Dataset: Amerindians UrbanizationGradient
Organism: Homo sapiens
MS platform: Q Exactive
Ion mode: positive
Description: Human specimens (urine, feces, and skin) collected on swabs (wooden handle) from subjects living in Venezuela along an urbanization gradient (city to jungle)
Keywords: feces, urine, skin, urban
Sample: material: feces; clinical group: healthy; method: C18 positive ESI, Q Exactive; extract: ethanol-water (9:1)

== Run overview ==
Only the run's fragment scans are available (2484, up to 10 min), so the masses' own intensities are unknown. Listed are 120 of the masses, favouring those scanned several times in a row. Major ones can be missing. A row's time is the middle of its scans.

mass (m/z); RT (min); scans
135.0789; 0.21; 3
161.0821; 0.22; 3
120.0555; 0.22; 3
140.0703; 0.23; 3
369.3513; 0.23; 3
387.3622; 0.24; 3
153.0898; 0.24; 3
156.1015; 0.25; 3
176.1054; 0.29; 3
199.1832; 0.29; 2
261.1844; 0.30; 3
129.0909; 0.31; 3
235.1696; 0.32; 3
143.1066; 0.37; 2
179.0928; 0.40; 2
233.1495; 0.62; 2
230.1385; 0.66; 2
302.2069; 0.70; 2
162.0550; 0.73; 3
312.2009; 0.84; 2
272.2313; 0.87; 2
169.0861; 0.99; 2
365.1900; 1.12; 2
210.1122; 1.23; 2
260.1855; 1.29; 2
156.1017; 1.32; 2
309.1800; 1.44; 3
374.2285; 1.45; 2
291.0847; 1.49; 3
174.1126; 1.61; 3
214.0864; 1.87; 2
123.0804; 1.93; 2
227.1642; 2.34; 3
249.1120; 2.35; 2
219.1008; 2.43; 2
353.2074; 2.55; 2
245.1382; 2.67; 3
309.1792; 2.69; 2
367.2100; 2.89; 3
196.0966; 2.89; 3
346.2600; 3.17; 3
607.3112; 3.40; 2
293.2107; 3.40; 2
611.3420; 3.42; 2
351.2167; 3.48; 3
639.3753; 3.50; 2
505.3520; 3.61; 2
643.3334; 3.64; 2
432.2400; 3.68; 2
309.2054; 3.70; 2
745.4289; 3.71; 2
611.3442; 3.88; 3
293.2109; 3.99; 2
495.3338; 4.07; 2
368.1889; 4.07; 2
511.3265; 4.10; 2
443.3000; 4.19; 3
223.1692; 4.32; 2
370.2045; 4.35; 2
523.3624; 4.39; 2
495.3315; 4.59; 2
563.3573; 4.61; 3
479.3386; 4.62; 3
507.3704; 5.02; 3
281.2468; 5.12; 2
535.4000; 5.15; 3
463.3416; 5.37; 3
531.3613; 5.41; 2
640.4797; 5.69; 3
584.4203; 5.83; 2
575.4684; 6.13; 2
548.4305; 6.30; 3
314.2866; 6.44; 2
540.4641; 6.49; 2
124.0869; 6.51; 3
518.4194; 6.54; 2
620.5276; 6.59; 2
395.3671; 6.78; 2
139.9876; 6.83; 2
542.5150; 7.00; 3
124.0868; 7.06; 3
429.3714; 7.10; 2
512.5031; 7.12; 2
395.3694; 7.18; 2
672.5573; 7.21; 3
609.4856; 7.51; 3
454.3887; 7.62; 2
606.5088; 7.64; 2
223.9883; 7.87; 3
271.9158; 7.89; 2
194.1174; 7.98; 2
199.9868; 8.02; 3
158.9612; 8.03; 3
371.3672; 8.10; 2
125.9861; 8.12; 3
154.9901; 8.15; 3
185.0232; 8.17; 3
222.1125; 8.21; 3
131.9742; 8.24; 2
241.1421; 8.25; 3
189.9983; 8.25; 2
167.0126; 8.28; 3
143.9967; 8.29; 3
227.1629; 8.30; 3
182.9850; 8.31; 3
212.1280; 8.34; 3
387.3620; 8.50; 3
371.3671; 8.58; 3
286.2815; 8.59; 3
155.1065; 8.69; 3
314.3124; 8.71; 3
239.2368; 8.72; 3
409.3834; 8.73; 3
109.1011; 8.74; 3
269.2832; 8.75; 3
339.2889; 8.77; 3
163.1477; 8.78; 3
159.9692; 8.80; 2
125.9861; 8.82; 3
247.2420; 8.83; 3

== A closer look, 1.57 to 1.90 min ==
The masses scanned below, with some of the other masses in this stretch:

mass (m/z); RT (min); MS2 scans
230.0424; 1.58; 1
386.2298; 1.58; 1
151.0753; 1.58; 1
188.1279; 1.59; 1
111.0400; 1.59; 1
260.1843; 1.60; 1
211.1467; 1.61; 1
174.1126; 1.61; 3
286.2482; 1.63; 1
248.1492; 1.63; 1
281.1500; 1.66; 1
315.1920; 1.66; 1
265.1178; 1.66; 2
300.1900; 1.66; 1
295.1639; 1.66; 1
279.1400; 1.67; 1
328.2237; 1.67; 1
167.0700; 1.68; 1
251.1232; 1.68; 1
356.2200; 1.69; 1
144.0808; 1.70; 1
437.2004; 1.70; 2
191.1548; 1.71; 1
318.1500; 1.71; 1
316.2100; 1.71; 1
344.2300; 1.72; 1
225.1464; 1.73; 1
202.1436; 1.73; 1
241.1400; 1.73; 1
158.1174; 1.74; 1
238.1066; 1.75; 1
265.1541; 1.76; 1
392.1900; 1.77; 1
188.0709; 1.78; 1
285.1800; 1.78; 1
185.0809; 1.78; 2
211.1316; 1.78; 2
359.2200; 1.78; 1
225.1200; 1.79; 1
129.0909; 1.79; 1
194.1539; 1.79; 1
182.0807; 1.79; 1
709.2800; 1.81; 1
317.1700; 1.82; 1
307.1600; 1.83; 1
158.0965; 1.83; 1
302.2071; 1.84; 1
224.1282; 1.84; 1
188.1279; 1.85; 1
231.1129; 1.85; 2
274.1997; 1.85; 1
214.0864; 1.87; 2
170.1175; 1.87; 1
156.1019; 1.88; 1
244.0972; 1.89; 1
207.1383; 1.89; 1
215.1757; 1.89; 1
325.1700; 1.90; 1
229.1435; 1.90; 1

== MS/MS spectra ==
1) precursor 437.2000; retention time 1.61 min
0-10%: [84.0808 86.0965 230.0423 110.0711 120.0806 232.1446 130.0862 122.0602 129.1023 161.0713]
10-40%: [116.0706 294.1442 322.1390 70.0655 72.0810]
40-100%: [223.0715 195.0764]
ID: Tentative composition C20H29N4O7+.
Peak formulas, by exact mass:
  322.1390 C15H20N3O5+
  294.1442 C14H20N3O4+
  223.0715 C10H11N2O4+
  195.0764 C9H11N2O3+
  116.0706 C5H10NO2+
  86.0965 C5H12N+
  84.0808 C5H10N+
  72.0810 C4H10N+
  70.0655 C4H8N+

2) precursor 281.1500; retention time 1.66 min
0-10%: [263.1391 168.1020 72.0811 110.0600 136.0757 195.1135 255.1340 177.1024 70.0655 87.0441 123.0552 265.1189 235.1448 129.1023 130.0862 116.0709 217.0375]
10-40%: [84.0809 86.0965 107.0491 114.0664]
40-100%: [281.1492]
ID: C14H21N2O4+; most likely C14H20N2O4 as [M+H]+. No structure assigned.
Peak formulas, by exact mass:
  281.1492 precursor
  265.1189 C13H17N2O4+ (CH4 lost)
  263.1391 C14H19N2O3+ (H2O lost)
  255.1340 C12H19N2O4+ (C2H2 lost)
  235.1448 C13H19N2O2+ (CH2O2 lost)
  195.1135 C10H15N2O2+ (C4H6O2 lost)
  177.1024 C10H13N2O+
  168.1020 C9H14NO2+
  136.0757 C8H10NO+
  130.0862 C6H12NO2+
  129.1023 C6H13N2O+
  123.0552 C6H7N2O+
  116.0709 C5H10NO2+
  110.0600 C6H8NO+
  107.0491 C7H7O+
  87.0441 C4H7O2+
  86.0965 C5H12N+
  84.0809 C5H10N+
  72.0811 C4H10N+
  70.0655 C4H8N+

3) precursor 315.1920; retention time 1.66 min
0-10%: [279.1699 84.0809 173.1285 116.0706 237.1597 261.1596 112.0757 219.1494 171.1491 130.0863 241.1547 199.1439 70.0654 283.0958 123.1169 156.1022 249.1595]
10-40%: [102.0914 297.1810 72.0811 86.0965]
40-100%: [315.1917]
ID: Tentative composition C15H27N2O5+.
Peak formulas, by exact mass:
  315.1917 precursor
  297.1810 C15H25N2O4+ (H2O lost)
  279.1699 C15H23N2O3+ (2 H2O lost)
  261.1596 C15H21N2O2+ (3 H2O lost)
  249.1595 C14H21N2O2+
  241.1547 C12H21N2O3+ (C3H6O2 lost)
  237.1597 C13H21N2O2+ (C2H6O3 lost)
  219.1494 C13H19N2O+
  199.1439 C10H19N2O2+
  173.1285 C8H17N2O2+
  171.1491 C9H19N2O+
  156.1022 C8H14NO2+
  130.0863 C6H12NO2+
  123.1169 C9H15+
  116.0706 C5H10NO2+
  112.0757 C6H10NO+
  102.0914 C5H12NO+
  86.0965 C5H12N+
  84.0809 C5H10N+
  72.0811 C4H10N+
  70.0654 C4H8N+

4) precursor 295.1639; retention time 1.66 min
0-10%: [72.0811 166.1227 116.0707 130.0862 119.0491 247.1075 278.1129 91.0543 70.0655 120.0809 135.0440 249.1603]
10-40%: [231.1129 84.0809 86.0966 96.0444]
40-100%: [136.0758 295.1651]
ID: C15H23N2O4+; most likely C15H22N2O4 as [M+H]+. No structure assigned. Likely class: Carboxylic acids and derivatives.
Peak formulas, by exact mass:
  295.1651 precursor
  247.1075 C13H15N2O3+
  231.1129 C13H15N2O2+
  166.1227 C10H16NO+
  136.0758 C8H10NO+
  130.0862 C6H12NO2+
  120.0809 C8H10N+
  119.0491 C8H7O+
  116.0707 C5H10NO2+
  96.0444 C5H6NO+
  91.0543 C7H7+
  86.0966 C5H12N+
  84.0809 C5H10N+
  72.0811 C4H10N+
  70.0655 C4H8N+
Candidates for C15H22N2O4 [M+H]+, with the chance of each:
  H-Tyr-Ile-OH, CCC(C)C(NC(=O)C(N)Cc1ccc(O)cc1)C(=O)O 23%
  H-Tyr-Leu-OH, CC(C)CC(NC(=O)C(N)Cc1ccc(O)cc1)C(=O)O 12%
  not listed 65%

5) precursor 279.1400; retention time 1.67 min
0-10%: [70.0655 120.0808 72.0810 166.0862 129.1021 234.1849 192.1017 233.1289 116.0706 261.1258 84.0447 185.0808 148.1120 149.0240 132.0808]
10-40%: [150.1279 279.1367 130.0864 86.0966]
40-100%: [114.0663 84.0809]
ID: Low-mass fragments fit 72.0810 C4H10N+, 70.0655 C4H8N+.

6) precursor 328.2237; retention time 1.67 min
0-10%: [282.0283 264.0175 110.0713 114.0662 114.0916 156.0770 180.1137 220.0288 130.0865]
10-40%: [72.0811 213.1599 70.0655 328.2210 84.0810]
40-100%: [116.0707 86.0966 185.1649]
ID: C16H30N3O4+; most likely C16H29N3O4 as [M+H]+. No structure assigned. Likely class: Carboxylic acids and derivatives.
Peak formulas, by exact mass:
  328.2210 precursor
  213.1599 C11H21N2O2+
  185.1649 C10H21N2O+
  180.1137 C9H14N3O+
  156.0770 C6H10N3O2+
  116.0707 C5H10NO2+
  114.0916 C6H12NO+
  114.0662 C4H8N3O+
  110.0713 C5H8N3+
  86.0966 C5H12N+
  84.0810 C5H10N+
  72.0811 C4H10N+
  70.0655 C4H8N+
Candidates for C16H29N3O4 [M+H]+, with the chance of each:
  Ile-Val-Pro, CCC(C)C(N)C(=O)NC(C(=O)N1CCCC1C(=O)O)C(C)C 10%
  Val-Ile-Pro, CCC(C)C(NC(=O)C(N)C(C)C)C(=O)N1CCCC1C(=O)O 8%
  Leu-Val-Pro, CC(C)CC(N)C(=O)NC(C(=O)N1CCCC1C(=O)O)C(C)C 6%
  Val-Leu-Pro, CC(C)CC(NC(=O)C(N)C(C)C)C(=O)N1CCCC1C(=O)O 4%
  not listed 72%

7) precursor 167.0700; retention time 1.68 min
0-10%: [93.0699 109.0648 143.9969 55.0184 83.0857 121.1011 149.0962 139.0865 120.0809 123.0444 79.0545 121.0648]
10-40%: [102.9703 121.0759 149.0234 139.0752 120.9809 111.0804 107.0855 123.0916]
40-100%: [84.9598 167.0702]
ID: C9H11O3+; most likely C9H10O3 as [M+H]+. No structure assigned. Some main peaks are unassigned, so the spectrum may be mixed.

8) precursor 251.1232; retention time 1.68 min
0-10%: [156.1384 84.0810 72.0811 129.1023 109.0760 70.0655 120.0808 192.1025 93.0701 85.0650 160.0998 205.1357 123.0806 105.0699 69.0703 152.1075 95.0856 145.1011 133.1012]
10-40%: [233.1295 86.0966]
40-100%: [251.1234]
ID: Low-mass fragments fit 120.0808 C8H10N+, 109.0760 C6H9N2+, 105.0699 C8H9+, 95.0856 C7H11+, 93.0701 C7H9+, 86.0966 C5H12N+, 84.0810 C5H10N+, 72.0811 C4H10N+, 70.0655 C4H8N+, 69.0703 C5H9+. Possible markers: 120.0808 (phenylalanine immonium), 86.0966 (leucine or isoleucine immonium), 84.0810 (lysine or pipecolate immonium).

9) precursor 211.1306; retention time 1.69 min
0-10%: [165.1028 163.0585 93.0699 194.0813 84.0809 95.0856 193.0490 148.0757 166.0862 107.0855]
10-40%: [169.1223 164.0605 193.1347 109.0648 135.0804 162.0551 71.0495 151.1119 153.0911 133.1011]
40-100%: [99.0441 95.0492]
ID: Ion formula C12H19O3+; adduct and structure open.
Peak formulas, by exact mass:
  169.1223 C10H17O2+ (C2H2O lost)
  153.0911 C9H13O2+ (C3H6O lost)
  151.1119 C10H15O+ (C2H4O2 lost)
  135.0804 C9H11O+ (C3H8O2 lost)
  109.0648 C7H9O+
  107.0855 C8H11+
  99.0441 C5H7O2+
  95.0856 C7H11+
  95.0492 C6H7O+
  93.0699 C7H9+
  71.0495 C4H7O+

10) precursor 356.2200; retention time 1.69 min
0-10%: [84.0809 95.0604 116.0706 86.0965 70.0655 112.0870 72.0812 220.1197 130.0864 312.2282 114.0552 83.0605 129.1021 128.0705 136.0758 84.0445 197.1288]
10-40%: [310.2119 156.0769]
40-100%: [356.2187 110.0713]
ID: Low-mass fragments fit 116.0706 C5H10NO2+, 95.0604 C5H7N2+, 86.0965 C5H12N+, 84.0809 C5H10N+, 72.0812 C4H10N+, 70.0655 C4H8N+. Possible markers: 84.0809 (lysine or pipecolate immonium). Tentative formulas, best first: C17H30N3O5+, score 0.19.

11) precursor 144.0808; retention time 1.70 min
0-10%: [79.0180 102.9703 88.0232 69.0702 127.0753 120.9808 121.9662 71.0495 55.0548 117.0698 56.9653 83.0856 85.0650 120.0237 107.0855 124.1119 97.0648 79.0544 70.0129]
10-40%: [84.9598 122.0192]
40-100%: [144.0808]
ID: Tentative composition C10H10N+. A better scan would help confirm this.

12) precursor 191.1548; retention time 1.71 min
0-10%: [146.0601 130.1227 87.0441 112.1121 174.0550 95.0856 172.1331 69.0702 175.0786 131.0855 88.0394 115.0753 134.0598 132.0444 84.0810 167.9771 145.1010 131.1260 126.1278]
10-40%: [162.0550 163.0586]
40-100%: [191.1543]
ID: Low-mass fragments fit 131.0855 C10H11+, 112.1121 C7H14N+, 95.0856 C7H11+, 69.0702 C5H9+.

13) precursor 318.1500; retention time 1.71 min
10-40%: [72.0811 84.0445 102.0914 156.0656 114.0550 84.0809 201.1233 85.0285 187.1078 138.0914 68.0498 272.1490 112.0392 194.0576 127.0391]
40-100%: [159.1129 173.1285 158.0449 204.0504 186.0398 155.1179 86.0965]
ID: Low-mass fragments fit 114.0550 C5H8NO2+, 112.0392 C5H6NO2+, 86.0965 C5H12N+, 85.0285 C4H5O2+, 84.0809 C5H10N+, 84.0445 C4H6NO+, 72.0811 C4H10N+, 68.0498 C4H6N+. Possible markers: 86.0965 (leucine or isoleucine immonium), 84.0809 (lysine or pipecolate immonium), 84.0445 (glutamate or glutamine fragment).

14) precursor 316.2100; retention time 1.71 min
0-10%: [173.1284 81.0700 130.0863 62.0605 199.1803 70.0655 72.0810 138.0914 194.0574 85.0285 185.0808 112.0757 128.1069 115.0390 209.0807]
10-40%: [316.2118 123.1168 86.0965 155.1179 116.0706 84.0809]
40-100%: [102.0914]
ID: C16H30NO5+; most likely C16H29NO5 as [M+H]+. No structure assigned. A better scan would help confirm this.
Peak formulas, by exact mass:
  316.2118 precursor
  185.0808 C9H13O4+
  138.0914 C8H12NO+
  130.0863 C6H12NO2+
  128.1069 C7H14NO+
  123.1168 C9H15+
  116.0706 C5H10NO2+
  115.0390 C5H7O3+
  112.0757 C6H10NO+
  102.0914 C5H12NO+
  86.0965 C5H12N+
  85.0285 C4H5O2+
  84.0809 C5H10N+
  81.0700 C6H9+
  72.0810 C4H10N+
  70.0655 C4H8N+
  62.0605 C2H8NO+
Candidates for C16H29NO5 [M+H]+, with the chance of each:
  COC(=O)CCC(=O)OCCN1C(C)(C)CC(O)CC1(C)C 32%
  C=C(CC(=O)OC)OOCCN1C(C)(C)CC(O)CC1(C)C 4%
  not listed 64%

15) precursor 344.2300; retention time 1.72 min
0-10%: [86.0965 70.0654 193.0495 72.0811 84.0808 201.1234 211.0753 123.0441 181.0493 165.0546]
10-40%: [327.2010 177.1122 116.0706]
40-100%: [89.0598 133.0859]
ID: heptaethylene glycol, OCCOCCOCCOCCOCCOCCOCCO; C14H30O8, [M+NH4]+. No standard was run. Likely class: Organooxygen compounds.
Peak formulas, by exact mass:
  327.2010 C14H31O8+ (NH3 lost)
  177.1122 C8H17O4+ (*CCOCCOCCOCCO)
  89.0598 C4H9O2+ (*CCOCCO)
Candidates for C14H30O8 [M+NH4]+, with the chance of each:
  heptaethylene glycol, OCCOCCOCCOCCOCCOCCOCCO 93%
  not listed 7%

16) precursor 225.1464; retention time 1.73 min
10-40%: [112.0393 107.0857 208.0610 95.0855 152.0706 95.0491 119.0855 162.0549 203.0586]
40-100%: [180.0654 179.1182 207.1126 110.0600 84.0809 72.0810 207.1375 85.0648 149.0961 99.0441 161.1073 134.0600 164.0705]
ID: Low-mass fragments fit 72.0810 C4H10N+.

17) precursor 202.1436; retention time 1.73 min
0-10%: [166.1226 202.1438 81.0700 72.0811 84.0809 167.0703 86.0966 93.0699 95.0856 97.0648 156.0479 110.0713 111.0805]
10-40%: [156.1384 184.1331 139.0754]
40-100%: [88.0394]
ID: C10H20NO3+; most likely C10H19NO3 as [M+H]+. No structure assigned. Likely class: Carboxylic acids and derivatives.
Peak formulas, by exact mass:
  202.1438 precursor
  184.1331 C10H18NO2+ (H2O lost)
  166.1226 C10H16NO+ (2 H2O lost)
  156.1384 C9H18NO+ (CH2O2 lost)
  139.0754 C8H11O2+
  93.0699 C7H9+
  88.0394 C3H6NO2+
  86.0966 C5H12N+
  84.0809 C5H10N+
  81.0700 C6H9+
  72.0811 C4H10N+

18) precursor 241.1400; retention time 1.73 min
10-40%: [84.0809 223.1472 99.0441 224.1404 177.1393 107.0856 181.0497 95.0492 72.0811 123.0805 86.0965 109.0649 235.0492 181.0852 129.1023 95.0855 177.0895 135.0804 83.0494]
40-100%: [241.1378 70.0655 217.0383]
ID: Low-mass fragments fit 72.0811 C4H10N+.

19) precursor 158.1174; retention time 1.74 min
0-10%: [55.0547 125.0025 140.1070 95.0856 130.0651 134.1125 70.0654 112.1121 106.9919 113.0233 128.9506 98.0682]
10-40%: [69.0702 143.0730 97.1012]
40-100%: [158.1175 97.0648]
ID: Ion formula C8H16NO2+; adduct and structure open.
Peak formulas, by exact mass:
  158.1175 precursor
  140.1070 C8H14NO+ (H2O lost)
  112.1121 C7H14N+ (CH2O2 lost)
  97.1012 C7H13+ (CH3NO2 lost)
  97.0648 C6H9O+ (C2H7NO lost)
  95.0856 C7H11+ (CH5NO2 lost)
  70.0654 C4H8N+ (C4H8O2 lost)
  69.0702 C5H9+ (C3H7NO2 lost)
  55.0547 C4H7+

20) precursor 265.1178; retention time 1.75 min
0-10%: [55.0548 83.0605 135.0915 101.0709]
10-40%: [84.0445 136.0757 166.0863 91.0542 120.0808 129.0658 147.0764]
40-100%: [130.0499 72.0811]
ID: Formula C13H16N2O4, ion [M+H]+. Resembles Phenylacetylglutamine (NC(=O)CCC(NC(=O)Cc1ccccc1)C(=O)O) but not peak for peak; possibly an isomer. Belongs to Organic acids and derivatives > Carboxylic acids and derivatives.
Peak formulas, by exact mass:
  147.0764 C5H11N2O3+
  136.0757 C8H10NO+
  130.0499 C5H8NO3+
  129.0658 C5H9N2O2+
  101.0709 C4H9N2O+
  91.0542 C7H7+
  84.0445 C4H6NO+
  83.0605 C4H7N2+

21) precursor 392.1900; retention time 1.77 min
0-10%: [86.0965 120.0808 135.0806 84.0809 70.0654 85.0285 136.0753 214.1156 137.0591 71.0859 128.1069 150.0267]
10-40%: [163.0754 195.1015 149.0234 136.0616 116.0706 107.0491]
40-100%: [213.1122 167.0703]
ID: [M+NH4]+ of C17H26O9; a weak lead is Dihydrosyringin, COc1cc(CCCO)cc(OC)c1OC1OC(CO)C(O)C(O)C1O or something close to it. Likely class: Organooxygen compounds.
Peak formulas, by exact mass:
  213.1122 C11H17O4+
  195.1015 C11H15O3+
  167.0703 C9H11O3+
  163.0754 C10H11O2+
  149.0234 C8H5O3+
  137.0591 C8H9O2+
  135.0806 C9H11O+
  107.0491 C7H7O+
  85.0285 C4H5O2+

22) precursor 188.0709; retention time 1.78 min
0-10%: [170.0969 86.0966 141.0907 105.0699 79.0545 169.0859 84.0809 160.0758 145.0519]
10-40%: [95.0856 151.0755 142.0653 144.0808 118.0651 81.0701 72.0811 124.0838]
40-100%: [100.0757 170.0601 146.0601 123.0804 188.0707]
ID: Ion formula C11H10NO2+; adduct and structure open. May be an in-source fragment.

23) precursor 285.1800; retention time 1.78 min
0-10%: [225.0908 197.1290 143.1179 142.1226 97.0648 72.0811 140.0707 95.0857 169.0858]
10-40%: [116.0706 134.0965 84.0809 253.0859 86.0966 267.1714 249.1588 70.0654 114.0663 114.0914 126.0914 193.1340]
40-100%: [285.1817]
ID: Tentative composition C14H25N2O4+. A better scan would help confirm this.
Peak formulas, by exact mass:
  285.1817 precursor
  267.1714 C14H23N2O3+ (H2O lost)
  249.1588 C14H21N2O2+ (2 H2O lost)
  197.1290 C10H17N2O2+ (C4H8O2 lost)
  193.1340 C11H17N2O+ (C3H8O3 lost)
  169.0858 C9H13O3+
  143.1179 C7H15N2O+
  142.1226 C8H16NO+
  140.0707 C7H10NO2+
  134.0965 C9H12N+
  126.0914 C7H12NO+
  116.0706 C5H10NO2+
  114.0914 C6H12NO+
  97.0648 C6H9O+
  95.0857 C7H11+
  86.0966 C5H12N+
  84.0809 C5H10N+
  72.0811 C4H10N+
  70.0654 C4H8N+

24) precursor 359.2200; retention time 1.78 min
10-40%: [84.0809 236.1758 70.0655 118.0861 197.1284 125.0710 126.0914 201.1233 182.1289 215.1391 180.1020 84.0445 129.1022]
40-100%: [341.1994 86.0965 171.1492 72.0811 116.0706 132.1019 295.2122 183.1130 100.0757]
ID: Low-mass fragments fit 118.0861 C5H12NO2+, 116.0706 C5H10NO2+, 86.0965 C5H12N+, 84.0809 C5H10N+, 84.0445 C4H6NO+, 72.0811 C4H10N+, 70.0655 C4H8N+. Possible markers: 86.0965 (leucine or isoleucine immonium), 84.0809 (lysine or pipecolate immonium), 84.0445 (glutamate or glutamine fragment).

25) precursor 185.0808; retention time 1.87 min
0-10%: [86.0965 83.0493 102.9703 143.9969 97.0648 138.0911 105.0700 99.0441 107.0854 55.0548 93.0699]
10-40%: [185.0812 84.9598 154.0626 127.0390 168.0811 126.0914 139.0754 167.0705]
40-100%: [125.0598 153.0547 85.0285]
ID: C9H13O4+; most likely C9H12O4 as [M+H]+. No structure assigned.
Peak formulas, by exact mass:
  185.0812 precursor
  167.0705 C9H11O3+ (H2O lost)
  154.0626 C8H10O3+•
  153.0547 C8H9O3+ (CH4O lost)
  139.0754 C8H11O2+ (CH2O2 lost)
  127.0390 C6H7O3+ (C3H6O lost)
  125.0598 C7H9O2+ (C2H4O2 lost)
  107.0854 C8H11+ (CH2O4 lost)
  105.0700 C8H9+ (CH4O4 lost)
  99.0441 C5H7O2+ (C4H6O2 lost)
  97.0648 C6H9O+ (C3H4O3 lost)
  93.0699 C7H9+ (C2H4O4 lost)
  85.0285 C4H5O2+
  83.0493 C5H7O+
  55.0548 C4H7+

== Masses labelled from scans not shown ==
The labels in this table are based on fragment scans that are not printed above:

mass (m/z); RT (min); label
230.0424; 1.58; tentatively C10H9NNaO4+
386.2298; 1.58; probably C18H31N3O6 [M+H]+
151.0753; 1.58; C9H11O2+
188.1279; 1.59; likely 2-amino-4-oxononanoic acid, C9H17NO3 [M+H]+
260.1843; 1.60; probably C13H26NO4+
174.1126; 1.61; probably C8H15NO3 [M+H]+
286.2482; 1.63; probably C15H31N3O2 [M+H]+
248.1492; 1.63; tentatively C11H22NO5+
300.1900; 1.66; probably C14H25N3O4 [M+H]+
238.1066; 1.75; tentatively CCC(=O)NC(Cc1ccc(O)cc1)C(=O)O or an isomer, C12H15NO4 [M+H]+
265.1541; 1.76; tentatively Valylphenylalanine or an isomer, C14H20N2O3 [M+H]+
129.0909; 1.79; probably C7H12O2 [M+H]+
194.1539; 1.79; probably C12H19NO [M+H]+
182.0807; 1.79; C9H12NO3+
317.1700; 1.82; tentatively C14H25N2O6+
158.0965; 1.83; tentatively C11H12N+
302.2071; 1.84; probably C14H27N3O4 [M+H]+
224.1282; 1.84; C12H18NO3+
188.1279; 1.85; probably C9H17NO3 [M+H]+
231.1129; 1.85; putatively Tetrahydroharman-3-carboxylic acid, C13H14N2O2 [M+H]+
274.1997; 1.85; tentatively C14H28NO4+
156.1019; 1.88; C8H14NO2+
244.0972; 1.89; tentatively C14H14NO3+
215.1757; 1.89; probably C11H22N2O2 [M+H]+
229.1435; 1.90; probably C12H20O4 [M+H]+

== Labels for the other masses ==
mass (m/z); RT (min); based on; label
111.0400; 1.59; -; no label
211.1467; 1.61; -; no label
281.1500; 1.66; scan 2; probably C14H20N2O4 [M+H]+
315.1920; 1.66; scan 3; tentatively C15H27N2O5+
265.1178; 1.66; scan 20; tentatively Phenylacetylglutamine or an isomer, C13H16N2O4 [M+H]+
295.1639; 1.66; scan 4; probably C15H22N2O4 [M+H]+
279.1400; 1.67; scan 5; no label
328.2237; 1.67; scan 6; probably C16H29N3O4 [M+H]+
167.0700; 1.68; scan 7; probably C9H10O3 [M+H]+ (the spectrum may be mixed)
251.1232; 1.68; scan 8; no label
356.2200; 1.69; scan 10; no label
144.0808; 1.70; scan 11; tentatively C10H10N+
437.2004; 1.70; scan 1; tentatively C20H29N4O7+
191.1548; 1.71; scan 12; no label
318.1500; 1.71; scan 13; no label
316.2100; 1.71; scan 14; probably C16H29NO5 [M+H]+
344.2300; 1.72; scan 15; heptaethylene glycol, C14H30O8 [M+NH4]+, usually a lab contaminant
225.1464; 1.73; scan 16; no label
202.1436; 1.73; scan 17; probably C10H19NO3 [M+H]+
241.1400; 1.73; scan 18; no label
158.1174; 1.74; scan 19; C8H16NO2+
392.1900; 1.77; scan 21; tentatively Dihydrosyringin or an isomer, C17H26O9 [M+NH4]+
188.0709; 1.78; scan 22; probably C11H10NO2+
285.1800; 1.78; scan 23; tentatively C14H25N2O4+
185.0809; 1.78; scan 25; probably C9H12O4 [M+H]+
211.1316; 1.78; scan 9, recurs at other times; C12H19O3+ (perhaps background, or a peak's tail)
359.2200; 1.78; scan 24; no label
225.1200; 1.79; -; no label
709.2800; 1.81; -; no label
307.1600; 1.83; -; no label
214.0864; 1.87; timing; probably [M+H-NH3]+ of the molecule that gives 231.1129 (putatively Tetrahydroharman-3-carboxylic acid)
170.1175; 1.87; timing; probably [M+H-H2O]+ of the molecule that gives 188.1279 (C9H17NO3)
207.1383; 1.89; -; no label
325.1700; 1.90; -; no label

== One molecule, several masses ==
- At 1.85 min, 2 masses probably come from one molecule, C9H17NO3: 188.1279 [M+H]+ and 170.1175 [M+H-H2O]+.
- At 1.85 min, 2 masses probably come from one molecule, putatively Tetrahydroharman-3-carboxylic acid (C13H14N2O2): 231.1129 [M+H]+ and 214.0864 [M+H-NH3]+.